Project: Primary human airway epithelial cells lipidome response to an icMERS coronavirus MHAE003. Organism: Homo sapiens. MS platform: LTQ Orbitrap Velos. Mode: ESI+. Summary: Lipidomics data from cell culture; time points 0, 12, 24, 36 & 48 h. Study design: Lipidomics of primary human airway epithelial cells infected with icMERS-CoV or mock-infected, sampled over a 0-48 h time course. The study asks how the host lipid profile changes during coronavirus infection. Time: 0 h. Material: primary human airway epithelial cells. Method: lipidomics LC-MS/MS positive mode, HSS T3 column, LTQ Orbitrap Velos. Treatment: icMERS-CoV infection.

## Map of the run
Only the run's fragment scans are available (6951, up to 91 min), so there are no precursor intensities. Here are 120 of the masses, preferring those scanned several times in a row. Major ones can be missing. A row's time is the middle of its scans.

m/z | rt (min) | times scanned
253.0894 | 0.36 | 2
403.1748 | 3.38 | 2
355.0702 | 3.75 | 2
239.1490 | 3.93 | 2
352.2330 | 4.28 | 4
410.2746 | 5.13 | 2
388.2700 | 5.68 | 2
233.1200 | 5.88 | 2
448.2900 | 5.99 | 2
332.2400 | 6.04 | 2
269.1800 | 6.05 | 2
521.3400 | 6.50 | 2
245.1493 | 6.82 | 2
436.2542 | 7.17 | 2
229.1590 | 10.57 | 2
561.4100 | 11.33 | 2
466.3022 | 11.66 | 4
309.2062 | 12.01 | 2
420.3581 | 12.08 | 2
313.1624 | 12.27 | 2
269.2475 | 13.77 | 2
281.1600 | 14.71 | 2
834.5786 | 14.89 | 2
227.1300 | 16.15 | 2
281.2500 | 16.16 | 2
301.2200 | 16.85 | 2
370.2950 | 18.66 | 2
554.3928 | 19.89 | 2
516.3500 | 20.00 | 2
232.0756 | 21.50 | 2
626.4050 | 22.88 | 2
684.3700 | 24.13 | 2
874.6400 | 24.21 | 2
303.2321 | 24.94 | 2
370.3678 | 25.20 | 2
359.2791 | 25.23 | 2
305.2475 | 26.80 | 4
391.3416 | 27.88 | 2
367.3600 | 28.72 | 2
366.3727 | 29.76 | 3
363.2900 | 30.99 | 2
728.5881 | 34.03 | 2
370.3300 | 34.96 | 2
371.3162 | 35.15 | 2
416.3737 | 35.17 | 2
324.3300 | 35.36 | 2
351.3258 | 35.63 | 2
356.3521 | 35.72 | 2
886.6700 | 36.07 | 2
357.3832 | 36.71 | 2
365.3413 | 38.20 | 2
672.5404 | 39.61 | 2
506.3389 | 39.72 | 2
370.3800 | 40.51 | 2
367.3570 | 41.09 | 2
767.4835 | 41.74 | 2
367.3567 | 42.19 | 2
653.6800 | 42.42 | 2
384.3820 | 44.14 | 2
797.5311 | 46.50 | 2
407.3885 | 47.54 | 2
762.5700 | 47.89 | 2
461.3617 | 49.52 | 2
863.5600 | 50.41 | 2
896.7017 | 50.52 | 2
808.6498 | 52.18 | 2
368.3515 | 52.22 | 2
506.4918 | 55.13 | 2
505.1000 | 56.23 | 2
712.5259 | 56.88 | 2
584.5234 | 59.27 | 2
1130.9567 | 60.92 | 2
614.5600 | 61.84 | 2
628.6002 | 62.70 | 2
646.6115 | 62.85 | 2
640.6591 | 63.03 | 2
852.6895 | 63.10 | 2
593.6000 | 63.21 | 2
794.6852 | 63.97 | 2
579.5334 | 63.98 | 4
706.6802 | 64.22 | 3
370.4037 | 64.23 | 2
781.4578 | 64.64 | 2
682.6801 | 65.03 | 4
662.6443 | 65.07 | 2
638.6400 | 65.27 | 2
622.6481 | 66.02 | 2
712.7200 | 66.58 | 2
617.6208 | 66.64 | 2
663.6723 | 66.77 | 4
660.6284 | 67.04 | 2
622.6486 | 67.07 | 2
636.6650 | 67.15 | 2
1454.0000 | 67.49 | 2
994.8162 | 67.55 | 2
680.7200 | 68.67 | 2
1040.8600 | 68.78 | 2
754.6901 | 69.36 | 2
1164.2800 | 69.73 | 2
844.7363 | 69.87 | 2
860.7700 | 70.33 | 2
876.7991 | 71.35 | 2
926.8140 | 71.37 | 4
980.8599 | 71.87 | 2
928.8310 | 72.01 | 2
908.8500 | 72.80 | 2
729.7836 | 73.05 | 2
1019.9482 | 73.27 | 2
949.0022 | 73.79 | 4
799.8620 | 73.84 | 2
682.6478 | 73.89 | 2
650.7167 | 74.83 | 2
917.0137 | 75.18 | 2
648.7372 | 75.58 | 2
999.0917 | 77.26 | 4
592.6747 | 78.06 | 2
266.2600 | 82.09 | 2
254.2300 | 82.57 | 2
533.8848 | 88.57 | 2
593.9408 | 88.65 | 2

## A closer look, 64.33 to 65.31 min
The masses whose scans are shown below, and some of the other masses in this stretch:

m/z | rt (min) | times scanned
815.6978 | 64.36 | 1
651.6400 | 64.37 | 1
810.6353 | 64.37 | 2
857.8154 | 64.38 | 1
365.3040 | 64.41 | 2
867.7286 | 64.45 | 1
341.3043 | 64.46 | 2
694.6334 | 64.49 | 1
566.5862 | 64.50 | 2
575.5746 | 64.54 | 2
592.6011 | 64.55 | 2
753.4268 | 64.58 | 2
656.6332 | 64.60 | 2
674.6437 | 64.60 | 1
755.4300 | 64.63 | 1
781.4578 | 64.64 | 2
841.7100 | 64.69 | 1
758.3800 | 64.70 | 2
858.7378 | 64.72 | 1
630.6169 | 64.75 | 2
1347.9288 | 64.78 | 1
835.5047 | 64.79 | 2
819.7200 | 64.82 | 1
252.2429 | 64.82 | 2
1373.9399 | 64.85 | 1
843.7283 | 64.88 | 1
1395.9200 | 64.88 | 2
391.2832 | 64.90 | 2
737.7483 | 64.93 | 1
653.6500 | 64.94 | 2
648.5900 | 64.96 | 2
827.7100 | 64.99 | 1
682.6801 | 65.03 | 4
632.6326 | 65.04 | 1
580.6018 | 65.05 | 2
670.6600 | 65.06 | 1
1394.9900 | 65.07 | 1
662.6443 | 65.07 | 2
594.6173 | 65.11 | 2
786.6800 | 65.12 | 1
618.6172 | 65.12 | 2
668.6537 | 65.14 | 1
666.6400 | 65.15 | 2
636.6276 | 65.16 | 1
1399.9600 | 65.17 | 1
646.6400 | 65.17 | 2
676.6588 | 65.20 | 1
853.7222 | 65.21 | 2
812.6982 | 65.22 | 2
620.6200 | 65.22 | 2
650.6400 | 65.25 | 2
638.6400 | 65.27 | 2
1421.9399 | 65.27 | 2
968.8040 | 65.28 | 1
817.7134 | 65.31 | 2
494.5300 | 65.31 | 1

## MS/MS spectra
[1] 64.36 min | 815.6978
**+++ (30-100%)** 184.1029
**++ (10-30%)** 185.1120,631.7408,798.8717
Best ion formula, uncertain: C47H96N2O6P+. This scan alone may not settle the call.

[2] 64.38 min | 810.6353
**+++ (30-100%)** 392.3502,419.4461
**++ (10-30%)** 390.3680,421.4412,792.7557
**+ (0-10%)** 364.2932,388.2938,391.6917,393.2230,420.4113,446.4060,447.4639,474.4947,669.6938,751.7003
Tentatively the lipid PE 42:2 (C47H90NO8P, [M+H-H2O]+). Confidence 0.51.
Assigned peaks:
  m/z 392.3502 C25H46NO2+
  m/z 421.4412 C29H57O+

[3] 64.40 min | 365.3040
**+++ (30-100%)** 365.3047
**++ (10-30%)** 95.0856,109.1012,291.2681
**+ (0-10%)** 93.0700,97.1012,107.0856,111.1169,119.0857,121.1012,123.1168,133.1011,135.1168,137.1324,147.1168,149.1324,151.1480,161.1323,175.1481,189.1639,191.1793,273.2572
Tentatively the lipid MG 20:2 (C23H42O4, [M+H-H2O]+). Confidence 0.50.
Assigned peaks:
  m/z 93.0700 C7H9+
  m/z 95.0856 C7H11+
  m/z 97.1012 C7H13+
  m/z 107.0856 C8H11+
  m/z 109.1012 C8H13+
  m/z 111.1169 C8H15+
  m/z 119.0857 C9H11+
  m/z 121.1012 C9H13+
  m/z 123.1168 C9H15+
  m/z 133.1011 C10H13+
  m/z 135.1168 C10H15+
  m/z 137.1324 C10H17+
  m/z 147.1168 C11H15+
  m/z 149.1324 C11H17+
  m/z 151.1480 C11H19+
  m/z 161.1323 C12H17+
  m/z 175.1481 C13H19+
  m/z 189.1639 C14H21+
  m/z 191.1793 C14H23+
  m/z 273.2572 C20H33+ loss of C3H8O3
  m/z 291.2681 C20H35O+ loss of C3H6O2
  m/z 365.3047 precursor

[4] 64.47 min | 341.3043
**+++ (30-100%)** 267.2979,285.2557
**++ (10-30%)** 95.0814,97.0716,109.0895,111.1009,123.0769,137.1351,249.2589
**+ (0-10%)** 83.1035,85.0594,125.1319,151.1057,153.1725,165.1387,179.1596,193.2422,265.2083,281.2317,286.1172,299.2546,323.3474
The ion is C21H41O3+.

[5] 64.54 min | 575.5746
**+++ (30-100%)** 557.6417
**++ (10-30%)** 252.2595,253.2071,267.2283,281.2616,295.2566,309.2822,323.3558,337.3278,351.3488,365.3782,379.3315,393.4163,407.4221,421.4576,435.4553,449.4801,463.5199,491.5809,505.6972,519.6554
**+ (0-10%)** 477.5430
The ion is C39H75O2+. Another ion of the same compound would help confirm this. Some main peaks are unassigned, so the spectrum may be mixed.

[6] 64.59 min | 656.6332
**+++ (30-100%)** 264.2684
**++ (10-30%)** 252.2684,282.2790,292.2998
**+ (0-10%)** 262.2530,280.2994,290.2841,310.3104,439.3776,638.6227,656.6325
Best ion formula, uncertain: C44H82NO2+. Confidence 0.83.
Assigned peaks:
  m/z 252.2684 C17H34N+
  m/z 262.2530 C18H32N+
  m/z 264.2684 C18H34N+
  m/z 282.2790 C18H36NO+
  m/z 290.2841 C20H36N+
  m/z 292.2998 C20H38N+
  m/z 656.6325 precursor

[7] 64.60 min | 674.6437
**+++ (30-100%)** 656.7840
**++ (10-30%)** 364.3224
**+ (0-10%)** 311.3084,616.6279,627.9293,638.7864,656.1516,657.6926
Best ion formula, uncertain: C44H84NO3+. This scan alone may not settle the call. Some main peaks are unassigned, so the spectrum may be mixed.

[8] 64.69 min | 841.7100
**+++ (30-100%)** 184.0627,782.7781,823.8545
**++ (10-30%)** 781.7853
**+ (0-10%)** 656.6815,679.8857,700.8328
Best ion formula, uncertain: C50H97O9+. Another ion of the same compound would help confirm this. Some main peaks are unassigned, so the spectrum may be mixed.

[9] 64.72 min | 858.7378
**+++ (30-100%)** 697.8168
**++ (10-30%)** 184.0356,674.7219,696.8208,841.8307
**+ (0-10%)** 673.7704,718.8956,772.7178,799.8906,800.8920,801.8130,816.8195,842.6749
Best ion formula, uncertain: C50H100NO9+. Some main peaks are unassigned, so the spectrum may be mixed.

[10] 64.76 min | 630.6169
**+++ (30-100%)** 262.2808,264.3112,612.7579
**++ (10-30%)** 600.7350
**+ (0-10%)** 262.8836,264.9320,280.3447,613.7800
The ion is C42H80NO2+. This scan alone may not settle the call. Some main peaks are unassigned, so the spectrum may be mixed.

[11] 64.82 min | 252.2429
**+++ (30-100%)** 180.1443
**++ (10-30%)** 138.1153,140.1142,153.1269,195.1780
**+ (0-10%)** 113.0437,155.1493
The ion is C15H30N3+. This scan alone may not settle the call. Some main peaks are unassigned, so the spectrum may be mixed.

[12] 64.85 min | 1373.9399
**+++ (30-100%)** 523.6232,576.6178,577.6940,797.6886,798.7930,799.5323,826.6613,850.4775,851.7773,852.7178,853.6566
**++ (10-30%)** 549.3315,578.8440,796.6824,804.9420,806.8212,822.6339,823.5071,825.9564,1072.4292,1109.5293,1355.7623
Best ion formula, uncertain: C75H139O17P2+. Another ion of the same compound would help confirm this. Some main peaks are unassigned, so the spectrum may be mixed.

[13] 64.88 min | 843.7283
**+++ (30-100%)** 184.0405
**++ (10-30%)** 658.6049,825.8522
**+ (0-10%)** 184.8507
Best ion formula, uncertain: C49H100N2O6P+. This scan alone may not settle the call. Confidence 0.80.

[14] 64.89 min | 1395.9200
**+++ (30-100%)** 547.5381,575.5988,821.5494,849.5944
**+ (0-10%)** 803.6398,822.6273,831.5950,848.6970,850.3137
Best ion formula, uncertain: C75H138NaO17P2+. This scan alone may not settle the call. Some main peaks are unassigned, so the spectrum may be mixed.

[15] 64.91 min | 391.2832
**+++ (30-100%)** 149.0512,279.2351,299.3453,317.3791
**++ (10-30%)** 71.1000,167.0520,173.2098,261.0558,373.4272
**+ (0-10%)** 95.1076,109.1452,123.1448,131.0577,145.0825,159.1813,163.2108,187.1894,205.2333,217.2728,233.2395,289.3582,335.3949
Best ion formula, uncertain: C24H39O4+. This scan alone may not settle the call. Some main peaks are unassigned, so the spectrum may be mixed.

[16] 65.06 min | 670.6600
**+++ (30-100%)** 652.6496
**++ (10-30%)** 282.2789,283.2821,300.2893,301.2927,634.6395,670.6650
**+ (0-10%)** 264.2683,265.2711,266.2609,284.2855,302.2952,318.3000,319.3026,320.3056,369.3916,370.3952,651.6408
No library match. Formula candidates: C44H84N3O+ 0.09. Mass differences fit H2O to 652.6496, 2 H2O to 634.6395.

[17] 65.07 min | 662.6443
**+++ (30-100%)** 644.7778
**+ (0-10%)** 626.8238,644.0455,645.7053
The ion is C43H84NO3+. This scan alone may not settle the call. Some main peaks are unassigned, so the spectrum may be mixed.

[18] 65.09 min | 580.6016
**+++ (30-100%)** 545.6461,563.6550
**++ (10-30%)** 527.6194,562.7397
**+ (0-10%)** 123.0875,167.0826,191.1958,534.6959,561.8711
The ion is C38H78NO2+. This scan alone may not settle the call. Some main peaks are unassigned, so the spectrum may be mixed.

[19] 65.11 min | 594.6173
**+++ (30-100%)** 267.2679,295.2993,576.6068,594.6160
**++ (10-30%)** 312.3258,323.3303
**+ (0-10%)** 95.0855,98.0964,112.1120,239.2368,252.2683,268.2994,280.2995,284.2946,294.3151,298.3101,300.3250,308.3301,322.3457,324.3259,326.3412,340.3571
Ion C39H80NO2+, likely [M+H]+ of C39H79NO2; structure open. This scan alone may not settle the call. Confidence 0.77.
Assigned peaks:
  m/z 98.0964 C6H12N+
  m/z 112.1120 C7H14N+
  m/z 239.2368 C16H31O+
  m/z 267.2679 C18H35O+
  m/z 268.2994 C18H38N+
  m/z 280.2995 C19H38N+
  m/z 284.2946 C18H38NO+
  m/z 294.3151 C20H40N+
  m/z 295.2993 C20H39O+
  m/z 298.3101 C19H40NO+
  m/z 308.3301 C21H42N+
  m/z 312.3258 C20H42NO+
  m/z 323.3303 C22H43O+
  m/z 326.3412 C21H44NO+
  m/z 340.3571 C22H46NO+
  m/z 576.6068 C39H78NO+ loss of H2O
  m/z 594.6160 precursor

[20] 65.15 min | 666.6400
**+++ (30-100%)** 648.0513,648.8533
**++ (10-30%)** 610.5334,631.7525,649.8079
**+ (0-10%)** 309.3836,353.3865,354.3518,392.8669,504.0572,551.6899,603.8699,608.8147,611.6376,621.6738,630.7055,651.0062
Best ion formula, uncertain: C42H84NO4+.

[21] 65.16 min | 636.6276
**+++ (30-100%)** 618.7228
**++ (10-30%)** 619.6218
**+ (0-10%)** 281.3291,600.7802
Best ion formula, uncertain: C41H82NO3+.

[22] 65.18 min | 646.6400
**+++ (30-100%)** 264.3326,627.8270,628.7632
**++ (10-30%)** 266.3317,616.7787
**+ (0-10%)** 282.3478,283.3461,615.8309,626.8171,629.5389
Best ion formula, uncertain: C43H82NO2+. The selected precursor is its M+2 isotope peak.

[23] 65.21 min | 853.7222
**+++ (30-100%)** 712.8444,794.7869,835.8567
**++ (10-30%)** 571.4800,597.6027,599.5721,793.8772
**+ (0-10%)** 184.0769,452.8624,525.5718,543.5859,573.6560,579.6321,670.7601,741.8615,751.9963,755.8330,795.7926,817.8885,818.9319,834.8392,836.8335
Best ion formula, uncertain: C50H97N2O8+. Another ion of the same compound would help confirm this. Some main peaks are unassigned, so the spectrum may be mixed.

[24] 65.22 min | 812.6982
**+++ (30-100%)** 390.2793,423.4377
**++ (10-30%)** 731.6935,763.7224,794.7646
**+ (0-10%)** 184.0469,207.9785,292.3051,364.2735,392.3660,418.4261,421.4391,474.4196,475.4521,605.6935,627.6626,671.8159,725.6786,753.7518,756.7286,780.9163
Tentatively the lipid HexCer 42:1;O2 (C48H93NO8, [M+H]+). This scan alone may not settle the call. Confidence 0.69.
Assigned peaks:
  m/z 390.2793 C27H36NO+
  m/z 605.6935 C43H89+

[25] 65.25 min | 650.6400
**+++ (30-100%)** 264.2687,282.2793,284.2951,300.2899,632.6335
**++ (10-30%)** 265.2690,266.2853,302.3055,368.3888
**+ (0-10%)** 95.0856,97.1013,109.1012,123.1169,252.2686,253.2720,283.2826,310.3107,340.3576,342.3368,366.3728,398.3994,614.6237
Fragments are those of a ceramide. Mass fits Cer 18:1;O2/24:0, C42H83NO3, as [M+H]+.
Assigned peaks:
  m/z 95.0856 C7H11+
  m/z 97.1013 C7H13+
  m/z 109.1012 C8H13+
  m/z 252.2686 C17H34N+
  m/z 264.2687 C18H34N+
  m/z 266.2853 C18H36N+
  m/z 282.2793 C18H36NO+
  m/z 284.2951 C18H38NO+
  m/z 300.2899 C18H38NO2+
  m/z 302.3055 C18H40NO2+
  m/z 310.3107 C20H40NO+
  m/z 368.3888 C24H50NO+
  m/z 614.6237 C42H80NO+ loss of 2 H2O
  m/z 632.6335 C42H82NO2+ loss of H2O

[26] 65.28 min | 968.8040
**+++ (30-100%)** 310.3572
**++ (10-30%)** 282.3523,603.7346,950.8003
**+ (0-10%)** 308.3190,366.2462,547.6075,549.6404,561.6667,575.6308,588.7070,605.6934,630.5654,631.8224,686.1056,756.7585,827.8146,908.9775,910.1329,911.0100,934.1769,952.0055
Best ion formula, uncertain: C57H111NO8P+. This scan alone may not settle the call. Confidence 0.75.

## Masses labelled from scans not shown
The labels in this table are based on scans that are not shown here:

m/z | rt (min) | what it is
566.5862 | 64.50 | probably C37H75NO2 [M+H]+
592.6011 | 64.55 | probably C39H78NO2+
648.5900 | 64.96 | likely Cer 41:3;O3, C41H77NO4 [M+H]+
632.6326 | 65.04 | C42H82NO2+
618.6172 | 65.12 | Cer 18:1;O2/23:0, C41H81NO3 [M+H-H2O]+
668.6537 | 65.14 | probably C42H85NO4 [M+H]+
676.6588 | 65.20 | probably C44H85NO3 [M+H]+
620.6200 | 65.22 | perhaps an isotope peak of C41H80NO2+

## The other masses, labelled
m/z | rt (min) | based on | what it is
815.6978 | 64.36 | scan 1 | tentatively C47H96N2O6P+
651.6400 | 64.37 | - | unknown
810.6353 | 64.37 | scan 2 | tentatively PE 42:2, C47H90NO8P [M+H-H2O]+
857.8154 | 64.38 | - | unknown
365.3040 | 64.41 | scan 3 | tentatively MG 20:2, C23H42O4 [M+H-H2O]+
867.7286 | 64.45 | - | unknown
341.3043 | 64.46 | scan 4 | probably C21H41O3+
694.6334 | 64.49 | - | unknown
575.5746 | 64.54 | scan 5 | probably C39H75O2+ (the spectrum may be mixed)
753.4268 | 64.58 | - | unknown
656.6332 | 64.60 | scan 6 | tentatively C44H82NO2+
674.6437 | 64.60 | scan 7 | tentatively C44H84NO3+ (the spectrum may be mixed)
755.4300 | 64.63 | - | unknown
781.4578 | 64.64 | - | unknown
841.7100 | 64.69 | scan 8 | tentatively C50H97O9+ (the spectrum may be mixed)
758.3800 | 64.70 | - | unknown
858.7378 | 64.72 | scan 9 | tentatively C50H100NO9+ (the spectrum may be mixed)
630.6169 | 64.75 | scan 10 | probably C42H80NO2+ (the spectrum may be mixed)
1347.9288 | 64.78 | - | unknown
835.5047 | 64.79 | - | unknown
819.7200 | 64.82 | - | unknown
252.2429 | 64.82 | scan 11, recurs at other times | probably C15H30N3+ (the spectrum may be mixed) (perhaps background, or a peak's tail)
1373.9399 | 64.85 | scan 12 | tentatively C75H139O17P2+ (the spectrum may be mixed)
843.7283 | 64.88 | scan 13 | tentatively C49H100N2O6P+
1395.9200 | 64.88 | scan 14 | tentatively C75H138NaO17P2+ (the spectrum may be mixed)
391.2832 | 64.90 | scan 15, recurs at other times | tentatively C24H39O4+ (the spectrum may be mixed) (perhaps background, or a peak's tail)
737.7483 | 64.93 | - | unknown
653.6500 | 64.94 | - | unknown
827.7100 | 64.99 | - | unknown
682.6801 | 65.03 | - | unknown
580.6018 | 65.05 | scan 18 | probably C38H78NO2+ (the spectrum may be mixed)
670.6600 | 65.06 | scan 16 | unknown
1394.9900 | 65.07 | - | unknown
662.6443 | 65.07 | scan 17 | probably C43H84NO3+ (the spectrum may be mixed)
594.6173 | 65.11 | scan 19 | probably C39H79NO2 [M+H]+
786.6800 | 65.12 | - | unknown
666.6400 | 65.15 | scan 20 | tentatively C42H84NO4+
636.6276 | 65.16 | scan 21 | tentatively C41H82NO3+
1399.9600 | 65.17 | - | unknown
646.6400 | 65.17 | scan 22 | perhaps an isotope peak of C43H82NO2+
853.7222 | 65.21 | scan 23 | tentatively C50H97N2O8+ (the spectrum may be mixed)
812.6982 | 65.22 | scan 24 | tentatively HexCer 42:1;O2, C48H93NO8 [M+H]+
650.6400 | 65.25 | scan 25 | Cer 18:1;O2/24:0, C42H83NO3 [M+H]+
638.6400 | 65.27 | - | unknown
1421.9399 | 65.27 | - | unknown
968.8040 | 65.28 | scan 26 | tentatively C57H111NO8P+
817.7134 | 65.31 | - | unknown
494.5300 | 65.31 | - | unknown